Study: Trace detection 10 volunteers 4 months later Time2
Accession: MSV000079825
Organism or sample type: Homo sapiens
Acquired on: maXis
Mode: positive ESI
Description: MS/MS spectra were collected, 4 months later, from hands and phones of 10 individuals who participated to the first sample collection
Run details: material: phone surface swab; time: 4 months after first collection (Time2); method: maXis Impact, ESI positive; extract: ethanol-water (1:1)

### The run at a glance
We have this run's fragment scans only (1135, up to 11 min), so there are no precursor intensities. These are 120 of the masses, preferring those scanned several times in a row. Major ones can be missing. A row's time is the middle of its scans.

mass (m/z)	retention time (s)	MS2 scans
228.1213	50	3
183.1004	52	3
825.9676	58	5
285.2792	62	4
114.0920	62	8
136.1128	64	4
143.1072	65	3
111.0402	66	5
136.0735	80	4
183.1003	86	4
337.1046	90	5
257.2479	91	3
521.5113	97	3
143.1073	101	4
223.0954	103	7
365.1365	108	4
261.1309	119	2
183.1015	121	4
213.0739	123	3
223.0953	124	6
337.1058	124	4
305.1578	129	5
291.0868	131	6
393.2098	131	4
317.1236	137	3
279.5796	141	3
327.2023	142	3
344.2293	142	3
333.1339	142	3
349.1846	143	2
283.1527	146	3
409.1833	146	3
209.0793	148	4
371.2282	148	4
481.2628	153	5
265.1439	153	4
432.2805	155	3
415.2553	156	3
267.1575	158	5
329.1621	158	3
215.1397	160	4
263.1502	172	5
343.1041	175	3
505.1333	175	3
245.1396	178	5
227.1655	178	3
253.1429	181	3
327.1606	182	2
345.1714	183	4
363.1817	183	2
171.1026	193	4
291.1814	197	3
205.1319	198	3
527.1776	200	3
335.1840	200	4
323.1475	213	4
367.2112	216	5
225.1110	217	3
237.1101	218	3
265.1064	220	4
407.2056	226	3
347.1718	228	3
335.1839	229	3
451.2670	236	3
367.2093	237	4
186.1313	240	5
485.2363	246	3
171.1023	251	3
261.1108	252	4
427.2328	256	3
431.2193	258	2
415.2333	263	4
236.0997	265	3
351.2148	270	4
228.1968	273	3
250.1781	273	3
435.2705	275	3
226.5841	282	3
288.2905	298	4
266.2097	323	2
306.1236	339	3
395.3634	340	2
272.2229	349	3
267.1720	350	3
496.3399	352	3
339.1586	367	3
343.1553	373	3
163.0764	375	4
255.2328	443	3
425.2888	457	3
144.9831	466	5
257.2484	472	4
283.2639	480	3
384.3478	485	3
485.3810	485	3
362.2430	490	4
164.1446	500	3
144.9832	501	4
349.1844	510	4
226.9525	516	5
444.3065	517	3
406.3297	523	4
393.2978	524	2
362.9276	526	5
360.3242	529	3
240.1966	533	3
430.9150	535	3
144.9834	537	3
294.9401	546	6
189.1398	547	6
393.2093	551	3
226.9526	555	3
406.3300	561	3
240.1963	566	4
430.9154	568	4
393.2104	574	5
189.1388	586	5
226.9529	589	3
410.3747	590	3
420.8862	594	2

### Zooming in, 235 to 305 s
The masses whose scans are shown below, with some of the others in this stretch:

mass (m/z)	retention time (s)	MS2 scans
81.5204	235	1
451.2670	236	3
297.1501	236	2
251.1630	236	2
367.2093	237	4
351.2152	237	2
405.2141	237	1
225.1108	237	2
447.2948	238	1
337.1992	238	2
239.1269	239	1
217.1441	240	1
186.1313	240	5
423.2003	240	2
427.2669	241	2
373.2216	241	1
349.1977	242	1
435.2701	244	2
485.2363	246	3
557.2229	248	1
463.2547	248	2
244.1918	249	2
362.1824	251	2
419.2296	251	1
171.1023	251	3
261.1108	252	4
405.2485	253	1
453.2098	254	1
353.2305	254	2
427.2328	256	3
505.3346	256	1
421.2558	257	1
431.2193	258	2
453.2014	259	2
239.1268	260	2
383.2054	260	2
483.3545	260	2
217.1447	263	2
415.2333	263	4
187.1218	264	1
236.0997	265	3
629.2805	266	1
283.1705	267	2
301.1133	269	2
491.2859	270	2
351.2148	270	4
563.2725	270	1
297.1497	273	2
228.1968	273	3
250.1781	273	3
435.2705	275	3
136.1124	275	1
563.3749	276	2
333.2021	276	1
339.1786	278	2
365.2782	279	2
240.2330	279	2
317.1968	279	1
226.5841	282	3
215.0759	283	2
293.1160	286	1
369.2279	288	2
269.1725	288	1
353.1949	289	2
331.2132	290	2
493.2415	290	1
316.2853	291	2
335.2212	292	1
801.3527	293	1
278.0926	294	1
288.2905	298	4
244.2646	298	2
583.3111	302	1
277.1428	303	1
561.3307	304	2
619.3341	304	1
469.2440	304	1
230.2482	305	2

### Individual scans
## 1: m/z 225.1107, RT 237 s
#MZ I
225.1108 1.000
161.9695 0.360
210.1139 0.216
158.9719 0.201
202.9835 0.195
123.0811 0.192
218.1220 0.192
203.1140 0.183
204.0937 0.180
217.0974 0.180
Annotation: Ion formula probably C10H18NaO4+. Another ion of the same compound would help confirm this. Some main peaks are unassigned, so the spectrum may be mixed.

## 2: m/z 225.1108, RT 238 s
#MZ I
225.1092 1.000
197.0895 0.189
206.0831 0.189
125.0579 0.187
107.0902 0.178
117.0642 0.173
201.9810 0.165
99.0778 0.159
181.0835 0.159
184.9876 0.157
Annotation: Ion formula probably C10H18NaO4+. Another ion of the same compound would help confirm this. Some main peaks are unassigned, so the spectrum may be mixed.

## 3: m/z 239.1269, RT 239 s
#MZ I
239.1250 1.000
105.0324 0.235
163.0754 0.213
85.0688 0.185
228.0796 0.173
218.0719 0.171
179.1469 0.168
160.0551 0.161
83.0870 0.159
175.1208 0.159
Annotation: Composition C13H19O4+; not identified further. A better scan would help confirm this. Some main peaks are unassigned, so the spectrum may be mixed.

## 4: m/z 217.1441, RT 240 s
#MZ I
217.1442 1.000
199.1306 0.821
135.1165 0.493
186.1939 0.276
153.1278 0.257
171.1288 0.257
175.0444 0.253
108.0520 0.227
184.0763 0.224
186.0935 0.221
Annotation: Ion formula probably C11H21O4+. A better scan would help confirm this. Some main peaks are unassigned, so the spectrum may be mixed.

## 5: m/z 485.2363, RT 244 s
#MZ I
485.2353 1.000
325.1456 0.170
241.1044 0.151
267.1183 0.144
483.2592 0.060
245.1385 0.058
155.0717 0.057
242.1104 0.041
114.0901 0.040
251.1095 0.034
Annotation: Ion formula probably C22H38NaO10+. Another ion of the same compound would help confirm this.
Annotated peaks:
  485.2353: precursor
  325.1456: C13H25O9+
  267.1183: C12H20NaO5+
  251.1095: C10H19O7+
  155.0717: C8H11O3+

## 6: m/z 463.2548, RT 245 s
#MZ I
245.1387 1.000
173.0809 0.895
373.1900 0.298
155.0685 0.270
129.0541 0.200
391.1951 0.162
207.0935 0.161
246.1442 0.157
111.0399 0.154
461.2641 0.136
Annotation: [M+H]+ of C22H38O10; best candidate, uncertain: O=C(CCCCC(=O)OCCCCOC(=O)CCC(=O)OCCCCO)OCCCCO.
Annotated peaks:
  391.1951: C18H31O9+ (loss of C4H8O)
  245.1387: C12H21O5+
  173.0809: C8H13O4+
  155.0685: C8H11O3+
  129.0541: C6H9O3+
Chance of each structure for C22H38O10 [M+H]+:
  O=C(CCCCC(=O)OCCCCOC(=O)CCC(=O)OCCCCO)OCCCCO, p=0.57
  something else, p=0.43

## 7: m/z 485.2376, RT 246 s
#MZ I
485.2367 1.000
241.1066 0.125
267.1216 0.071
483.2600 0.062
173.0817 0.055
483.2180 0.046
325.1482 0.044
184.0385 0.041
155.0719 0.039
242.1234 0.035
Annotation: Elutes with scan 6, and together they fit one molecule, C22H38O10, as [M+H]+ there and [M+Na]+ here. So this ion is probably C22H38NaO10+.
Annotated peaks:
  485.2367: precursor
  325.1482: C13H25O9+
  173.0817: C8H13O4+
  155.0719: C8H11O3+

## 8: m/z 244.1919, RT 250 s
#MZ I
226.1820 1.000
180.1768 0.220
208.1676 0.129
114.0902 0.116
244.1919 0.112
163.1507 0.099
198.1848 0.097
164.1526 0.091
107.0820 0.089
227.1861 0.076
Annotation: Tentatively N-Undecanoylglycine, CCCCCCCCCCC(=O)NCC(=O)O or a related isomer (C13H25NO3, [M+H]+).
Annotated peaks:
  244.1919: precursor
  226.1820: C13H24NO2+ (loss of H2O)
  208.1676: C13H22NO+ (loss of 2 H2O)
  198.1848: C12H24NO+ (loss of CH2O2)
  114.0902: C6H12NO+
Chance of each structure for C13H25NO3 [M+H]+:
  N-Undecanoylglycine, CCCCCCCCCCC(=O)NCC(=O)O, p=0.43
  something else, p=0.57

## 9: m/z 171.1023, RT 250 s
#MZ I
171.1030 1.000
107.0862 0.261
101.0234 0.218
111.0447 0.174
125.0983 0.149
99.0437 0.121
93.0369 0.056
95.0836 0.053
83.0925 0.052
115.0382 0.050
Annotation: C9H15O3+; most likely C9H14O3 as [M+H]+. No structure assigned.
Annotated peaks:
  171.1030: precursor
  115.0382: C5H7O3+ (loss of C4H8)
  111.0447: C6H7O2+ (loss of C3H8O)
  107.0862: C8H11+ (loss of CH2O2 + H2O)
  101.0234: C4H5O3+ (loss of C5H10)
  99.0437: C5H7O2+ (loss of C4H8O)
  95.0836: C7H11+ (loss of C2H4O3)

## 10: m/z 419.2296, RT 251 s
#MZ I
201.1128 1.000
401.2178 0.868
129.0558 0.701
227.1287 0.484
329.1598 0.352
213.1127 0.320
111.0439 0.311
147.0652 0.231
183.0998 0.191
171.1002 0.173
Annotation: Tentatively (AA-BD)2 linear, O=C(O)CCCCC(=O)OCCCCOC(=O)CCCCC(=O)OCCCCO or a related isomer (C20H34O9, [M+H]+).
Annotated peaks:
  401.2178: C20H33O8+ (loss of H2O)
  329.1598: C16H25O7+ (loss of C4H10O2)
  227.1287: C12H19O4+
  213.1127: C11H17O4+
  201.1128: C10H17O4+
  183.0998: C10H15O3+
  171.1002: C9H15O3+
  147.0652: C6H11O4+
  129.0558: C6H9O3+
  111.0439: C6H7O2+
Chance of each structure for C20H34O9 [M+H]+:
  (AA-BD)2 linear, O=C(O)CCCCC(=O)OCCCCOC(=O)CCCCC(=O)OCCCCO, p=0.29
  something else, p=0.71

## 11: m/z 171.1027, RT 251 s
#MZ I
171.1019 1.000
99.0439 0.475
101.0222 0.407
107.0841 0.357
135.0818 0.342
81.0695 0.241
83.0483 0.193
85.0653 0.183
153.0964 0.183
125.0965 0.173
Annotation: Ion formula probably C9H15O3+.
Annotated peaks:
  171.1019: precursor
  135.0818: C9H11O+ (loss of 2 H2O)
  125.0965: C8H13O+ (loss of CH2O2)
  107.0841: C8H11+ (loss of CH2O2 + H2O)
  101.0222: C4H5O3+ (loss of C5H10)
  99.0439: C5H7O2+ (loss of C4H8O)
  85.0653: C5H9O+ (loss of C4H6O2)
  83.0483: C5H7O+ (loss of C4H8O2)
  81.0695: C6H9+ (loss of C3H6O3)

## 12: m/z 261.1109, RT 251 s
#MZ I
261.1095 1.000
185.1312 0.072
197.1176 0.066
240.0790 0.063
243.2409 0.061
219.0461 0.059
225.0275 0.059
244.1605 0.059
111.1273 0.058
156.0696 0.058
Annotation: Ion formula probably C13H18NaO4+. Another ion of the same compound would help confirm this.

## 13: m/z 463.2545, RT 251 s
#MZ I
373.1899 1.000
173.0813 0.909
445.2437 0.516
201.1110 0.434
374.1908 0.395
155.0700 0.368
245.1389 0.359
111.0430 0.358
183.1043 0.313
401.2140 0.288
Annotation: Composition C22H39O10+; not identified further.

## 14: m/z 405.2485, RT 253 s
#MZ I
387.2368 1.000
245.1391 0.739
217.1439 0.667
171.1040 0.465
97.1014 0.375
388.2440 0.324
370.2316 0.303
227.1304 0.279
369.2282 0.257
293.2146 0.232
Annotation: Composition C20H37O8+; not identified further. A better scan would help confirm this.

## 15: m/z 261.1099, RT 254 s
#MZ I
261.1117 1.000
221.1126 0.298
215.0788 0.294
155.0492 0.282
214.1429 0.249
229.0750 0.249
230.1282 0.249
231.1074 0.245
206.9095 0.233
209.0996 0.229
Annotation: Ion formula probably C13H18NaO4+. Another ion of the same compound would help confirm this. Some main peaks are unassigned, so the spectrum may be mixed.

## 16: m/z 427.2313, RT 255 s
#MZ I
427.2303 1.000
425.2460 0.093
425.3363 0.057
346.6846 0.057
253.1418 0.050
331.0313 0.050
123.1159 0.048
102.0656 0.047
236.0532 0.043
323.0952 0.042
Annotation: Ion formula probably C20H36NaO8+. Another ion of the same compound would help confirm this.

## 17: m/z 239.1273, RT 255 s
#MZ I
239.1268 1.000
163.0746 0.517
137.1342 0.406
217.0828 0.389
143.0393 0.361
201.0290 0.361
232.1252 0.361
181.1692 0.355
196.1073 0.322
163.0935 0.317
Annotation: Composition C13H19O4+; not identified further. A better scan would help confirm this. Some main peaks are unassigned, so the spectrum may be mixed.

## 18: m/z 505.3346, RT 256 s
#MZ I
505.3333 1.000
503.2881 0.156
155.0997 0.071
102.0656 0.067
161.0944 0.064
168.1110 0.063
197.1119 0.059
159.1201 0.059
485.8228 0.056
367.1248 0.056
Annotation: Ion formula probably C24H50NaO9+. Another ion of the same compound would help confirm this.

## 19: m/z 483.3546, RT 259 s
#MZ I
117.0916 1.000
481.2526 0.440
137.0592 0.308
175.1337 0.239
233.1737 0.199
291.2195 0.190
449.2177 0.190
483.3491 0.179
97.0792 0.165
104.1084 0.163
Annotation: [M+H]+ of C24H50O9; best candidate, uncertain: PPG (8), CC(O)COC(C)COC(C)COC(C)COC(C)COC(C)COC(C)COC(C)CO. Some main peaks are unassigned, so the spectrum may be mixed.

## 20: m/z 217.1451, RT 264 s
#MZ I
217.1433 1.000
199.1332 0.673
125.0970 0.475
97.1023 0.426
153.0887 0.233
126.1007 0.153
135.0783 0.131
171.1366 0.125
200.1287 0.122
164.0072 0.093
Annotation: [M+H]+ of C11H20O4; best candidate, uncertain: azelaic acid monoethyl ester, CCOC(=O)CCCCCCCC(=O)O.
Annotated peaks:
  217.1433: precursor
  199.1332: C11H19O3+ (loss of H2O)
  171.1366: C10H19O2+ (loss of CH2O2)
  125.0970: C8H13O+ (loss of C3H8O3)
  97.1023: C7H13+
Chance of each structure for C11H20O4 [M+H]+:
  azelaic acid monoethyl ester, CCOC(=O)CCCCCCCC(=O)O, p=0.51
  Undecanedioic acid, O=C(O)CCCCCCCCCC(=O)O, p=0.03
  something else, p=0.46

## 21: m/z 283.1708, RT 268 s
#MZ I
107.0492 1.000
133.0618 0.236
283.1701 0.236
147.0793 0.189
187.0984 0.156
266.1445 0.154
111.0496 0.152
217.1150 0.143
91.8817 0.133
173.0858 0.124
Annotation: Ion formula probably C19H23O2+. A better scan would help confirm this. Some main peaks are unassigned, so the spectrum may be mixed.

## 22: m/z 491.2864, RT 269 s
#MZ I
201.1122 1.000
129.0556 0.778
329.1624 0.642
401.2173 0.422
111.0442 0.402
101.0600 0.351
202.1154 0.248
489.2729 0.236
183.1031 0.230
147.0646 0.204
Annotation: Likely O=C(CCCCC(=O)OCCCCOC(=O)CCCCC(=O)OCCCCO)OCCCCO (C24H42O10, [M+H]+).
Annotated peaks:
  401.2173: C20H33O8+ (loss of C4H10O2)
  329.1624: C16H25O7+
  201.1122: C10H17O4+
  183.1031: C10H15O3+
  147.0646: C6H11O4+
  129.0556: C6H9O3+
  111.0442: C6H7O2+
  101.0600: C5H9O2+
Chance of each structure for C24H42O10 [M+H]+:
  O=C(CCCCC(=O)OCCCCOC(=O)CCCCC(=O)OCCCCO)OCCCCO, p=0.73
  something else, p=0.27

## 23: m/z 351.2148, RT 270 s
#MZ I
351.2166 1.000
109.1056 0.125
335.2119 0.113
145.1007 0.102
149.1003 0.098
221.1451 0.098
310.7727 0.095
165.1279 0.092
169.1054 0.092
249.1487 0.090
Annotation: Ion formula probably C18H32NaO5+. Another ion of the same compound would help confirm this.

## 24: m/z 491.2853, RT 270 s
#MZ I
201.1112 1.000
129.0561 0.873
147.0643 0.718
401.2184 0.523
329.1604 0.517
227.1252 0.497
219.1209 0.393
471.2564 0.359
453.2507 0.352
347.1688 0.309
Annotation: [M+H]+ of C24H42O10; best candidate, uncertain: O=C(CCCCC(=O)OCCCCOC(=O)CCCCC(=O)OCCCCO)OCCCCO. A better scan would help confirm this.
Annotated peaks:
  401.2184: C20H33O8+ (loss of C4H10O2)
  347.1688: C16H27O8+
  329.1604: C16H25O7+
  227.1252: C12H19O4+
  219.1209: C10H19O5+
  201.1112: C10H17O4+
  147.0643: C6H11O4+
  129.0561: C6H9O3+
Chance of each structure for C24H42O10 [M+H]+:
  O=C(CCCCC(=O)OCCCCOC(=O)CCCCC(=O)OCCCCO)OCCCCO, p=0.67
  something else, p=0.33

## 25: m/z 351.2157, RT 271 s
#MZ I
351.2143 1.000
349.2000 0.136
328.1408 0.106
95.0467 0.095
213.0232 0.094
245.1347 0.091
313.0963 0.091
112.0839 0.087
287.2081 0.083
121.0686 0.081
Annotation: Ion formula probably C18H32NaO5+. Another ion of the same compound would help confirm this.

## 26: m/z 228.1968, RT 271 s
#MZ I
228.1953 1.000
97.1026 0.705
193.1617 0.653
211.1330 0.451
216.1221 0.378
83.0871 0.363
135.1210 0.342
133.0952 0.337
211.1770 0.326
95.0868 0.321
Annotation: Ion formula probably C13H26NO2+. Some main peaks are unassigned, so the spectrum may be mixed.

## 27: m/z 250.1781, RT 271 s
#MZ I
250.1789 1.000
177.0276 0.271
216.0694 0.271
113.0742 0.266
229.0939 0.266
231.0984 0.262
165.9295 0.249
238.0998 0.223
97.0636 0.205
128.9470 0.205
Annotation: Ion formula probably C15H24NO2+. A better scan would help confirm this. Some main peaks are unassigned, so the spectrum may be mixed.

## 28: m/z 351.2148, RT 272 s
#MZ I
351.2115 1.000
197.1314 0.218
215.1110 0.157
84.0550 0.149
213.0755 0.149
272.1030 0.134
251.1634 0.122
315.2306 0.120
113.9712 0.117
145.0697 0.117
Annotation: Ion formula probably C18H32NaO5+. Another ion of the same compound would help confirm this.

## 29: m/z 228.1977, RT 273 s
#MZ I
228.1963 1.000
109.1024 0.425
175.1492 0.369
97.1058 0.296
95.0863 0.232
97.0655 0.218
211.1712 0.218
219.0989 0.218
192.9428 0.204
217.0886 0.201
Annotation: Ion formula probably C13H26NO2+. Some main peaks are unassigned, so the spectrum may be mixed.

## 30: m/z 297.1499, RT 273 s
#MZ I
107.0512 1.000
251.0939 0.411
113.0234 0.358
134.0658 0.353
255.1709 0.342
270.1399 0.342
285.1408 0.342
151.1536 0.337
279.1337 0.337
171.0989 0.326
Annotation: Ion formula probably C19H21O3+. A better scan would help confirm this. Some main peaks are unassigned, so the spectrum may be mixed.

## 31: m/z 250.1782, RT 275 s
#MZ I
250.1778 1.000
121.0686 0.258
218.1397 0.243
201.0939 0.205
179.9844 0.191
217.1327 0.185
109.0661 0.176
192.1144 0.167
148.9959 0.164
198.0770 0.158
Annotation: Ion formula probably C15H24NO2+. A better scan would help confirm this. Some main peaks are unassigned, so the spectrum may be mixed.

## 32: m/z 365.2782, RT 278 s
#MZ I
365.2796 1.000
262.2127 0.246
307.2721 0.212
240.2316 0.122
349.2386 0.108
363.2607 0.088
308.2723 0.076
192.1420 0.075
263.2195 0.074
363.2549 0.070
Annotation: Lauramidopropyl betaine, CCCCCCCCCCCC(=O)NCCC[N+](C)(C)CC(=O)[O-] or a close isomer (C19H38N2O3, [M+Na]+).

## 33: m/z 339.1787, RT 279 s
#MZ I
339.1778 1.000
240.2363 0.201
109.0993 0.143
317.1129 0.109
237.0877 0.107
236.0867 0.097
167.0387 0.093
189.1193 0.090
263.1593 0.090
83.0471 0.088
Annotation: Ion formula probably C16H28NaO6+. Another ion of the same compound would help confirm this.

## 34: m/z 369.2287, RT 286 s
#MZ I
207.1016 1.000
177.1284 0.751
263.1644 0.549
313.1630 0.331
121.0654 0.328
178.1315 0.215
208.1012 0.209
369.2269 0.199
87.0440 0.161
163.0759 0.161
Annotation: Ion formula probably C20H33O6+.
Annotated peaks:
  369.2269: precursor
  313.1630: C16H25O6+ (loss of C4H8)
  263.1644: C16H23O3+
  207.1016: C12H15O3+
  177.1284: C12H17O+
  163.0759: C10H11O2+
  121.0654: C8H9O+
  87.0440: C4H7O2+
Chance of each structure for C20H32O6 [M+H]+:
  Cc1cc(CCC(=O)OCCOCCOCCO)cc(C(C)(C)C)c1O, p=0.20
  CCCCC(CC(=O)OCCOCCOCCO)c1ccc(O)c(C)c1, p=0.04
  something else, p=0.76

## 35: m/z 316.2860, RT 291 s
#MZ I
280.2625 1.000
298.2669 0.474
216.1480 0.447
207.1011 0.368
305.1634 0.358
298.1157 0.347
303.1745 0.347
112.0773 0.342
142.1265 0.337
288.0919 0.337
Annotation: Ion formula probably C18H38NO3+. A better scan would help confirm this. Some main peaks are unassigned, so the spectrum may be mixed.

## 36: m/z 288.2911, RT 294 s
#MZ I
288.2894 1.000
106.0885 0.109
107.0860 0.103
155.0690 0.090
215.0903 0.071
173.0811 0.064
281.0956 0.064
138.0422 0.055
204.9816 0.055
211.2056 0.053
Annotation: Ion formula probably C17H38NO2+. A better scan would help confirm this.

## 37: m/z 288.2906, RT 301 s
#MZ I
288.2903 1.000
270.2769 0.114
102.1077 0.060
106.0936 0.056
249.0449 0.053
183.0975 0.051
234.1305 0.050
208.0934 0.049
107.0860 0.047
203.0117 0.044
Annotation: Ion formula probably C17H38NO2+.

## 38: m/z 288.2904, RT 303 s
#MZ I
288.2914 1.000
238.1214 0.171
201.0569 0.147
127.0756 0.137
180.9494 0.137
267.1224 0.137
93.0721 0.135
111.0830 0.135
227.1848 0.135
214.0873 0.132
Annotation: Ion formula probably C17H38NO2+. A better scan would help confirm this. Some main peaks are unassigned, so the spectrum may be mixed.

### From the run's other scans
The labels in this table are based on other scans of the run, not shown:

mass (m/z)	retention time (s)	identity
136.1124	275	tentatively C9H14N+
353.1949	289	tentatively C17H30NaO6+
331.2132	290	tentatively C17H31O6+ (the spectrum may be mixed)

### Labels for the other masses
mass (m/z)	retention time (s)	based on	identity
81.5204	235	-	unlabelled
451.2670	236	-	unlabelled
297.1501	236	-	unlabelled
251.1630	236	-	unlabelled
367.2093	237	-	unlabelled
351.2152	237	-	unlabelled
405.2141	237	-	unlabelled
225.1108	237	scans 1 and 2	tentatively C10H18NaO4+ (the spectrum may be mixed)
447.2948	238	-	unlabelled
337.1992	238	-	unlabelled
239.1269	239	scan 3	probably C13H19O4+ (the spectrum may be mixed)
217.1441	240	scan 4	tentatively C11H21O4+ (the spectrum may be mixed)
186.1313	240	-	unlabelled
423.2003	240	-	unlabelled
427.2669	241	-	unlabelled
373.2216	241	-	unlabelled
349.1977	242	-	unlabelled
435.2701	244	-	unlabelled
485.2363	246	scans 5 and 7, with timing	probably [M+Na]+ of the molecule that gives 463.2547 (tentatively O=C(CCCCC(=O)OCCCCOC(=O)CCC(=O)OCCCCO)OCCCCO), usually a lab contaminant
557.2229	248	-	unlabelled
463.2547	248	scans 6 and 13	tentatively O=C(CCCCC(=O)OCCCCOC(=O)CCC(=O)OCCCCO)OCCCCO, C22H38O10 [M+H]+, usually a lab contaminant
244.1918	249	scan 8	tentatively N-Undecanoylglycine or an isomer, C13H25NO3 [M+H]+
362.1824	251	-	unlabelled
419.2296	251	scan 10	tentatively (AA-BD)2 linear or an isomer, C20H34O9 [M+H]+, usually a lab contaminant
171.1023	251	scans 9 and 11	probably C9H14O3 [M+H]+
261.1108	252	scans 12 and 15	tentatively C13H18NaO4+
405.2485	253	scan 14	probably C20H37O8+
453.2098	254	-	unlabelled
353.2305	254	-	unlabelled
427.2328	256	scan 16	tentatively C20H36NaO8+
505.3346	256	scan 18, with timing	probably [M+Na]+ of the molecule that gives 483.3545 (tentatively PPG (8)), usually a lab contaminant
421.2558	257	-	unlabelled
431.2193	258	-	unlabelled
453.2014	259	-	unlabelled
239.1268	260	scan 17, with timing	probably C13H19O4+ (the spectrum may be mixed), though it may just be [M+Na]+ of the molecule that gives 217.1447 (tentatively azelaic acid monoethyl ester)
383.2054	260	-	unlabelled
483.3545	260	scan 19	tentatively PPG (8), C24H50O9 [M+H]+ (the spectrum may be mixed), usually a lab contaminant
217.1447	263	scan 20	tentatively azelaic acid monoethyl ester, C11H20O4 [M+H]+
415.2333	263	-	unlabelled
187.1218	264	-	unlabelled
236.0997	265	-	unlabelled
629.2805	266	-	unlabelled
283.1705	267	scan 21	tentatively C19H23O2+ (the spectrum may be mixed)
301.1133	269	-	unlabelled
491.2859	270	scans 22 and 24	likely O=C(CCCCC(=O)OCCCCOC(=O)CCCCC(=O)OCCCCO)OCCCCO, C24H42O10 [M+H]+, usually a lab contaminant
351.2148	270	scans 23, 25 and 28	tentatively C18H32NaO5+
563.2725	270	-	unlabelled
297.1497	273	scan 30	tentatively C19H21O3+ (the spectrum may be mixed)
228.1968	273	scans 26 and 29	tentatively C13H26NO2+ (the spectrum may be mixed)
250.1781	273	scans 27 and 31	tentatively C15H24NO2+ (the spectrum may be mixed)
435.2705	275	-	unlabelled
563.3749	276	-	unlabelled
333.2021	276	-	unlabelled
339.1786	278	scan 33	tentatively C16H28NaO6+
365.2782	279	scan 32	likely Lauramidopropyl betaine or an isomer, C19H38N2O3 [M+Na]+, usually a lab contaminant
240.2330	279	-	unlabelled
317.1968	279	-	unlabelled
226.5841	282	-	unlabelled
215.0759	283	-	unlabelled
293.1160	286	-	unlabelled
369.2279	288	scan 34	tentatively C20H33O6+
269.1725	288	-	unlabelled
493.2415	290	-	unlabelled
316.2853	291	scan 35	tentatively C18H38NO3+ (the spectrum may be mixed)
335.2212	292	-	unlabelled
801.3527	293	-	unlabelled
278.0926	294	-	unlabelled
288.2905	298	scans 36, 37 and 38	tentatively C17H38NO2+
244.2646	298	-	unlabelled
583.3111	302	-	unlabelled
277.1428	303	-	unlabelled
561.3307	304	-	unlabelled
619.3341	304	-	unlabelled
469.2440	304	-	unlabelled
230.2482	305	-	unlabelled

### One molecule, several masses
- At 248 s, 2 masses probably come from one molecule, tentatively O=C(CCCCC(=O)OCCCCOC(=O)CCC(=O)OCCCCO)OCCCCO (C22H38O10), usually a lab contaminant: 463.2547 [M+H]+ and 485.2363 [M+Na]+.
- At 260 s, 2 masses probably come from one molecule, tentatively PPG (8) (C24H50O9), usually a lab contaminant: 483.3545 [M+H]+ and 505.3346 [M+Na]+.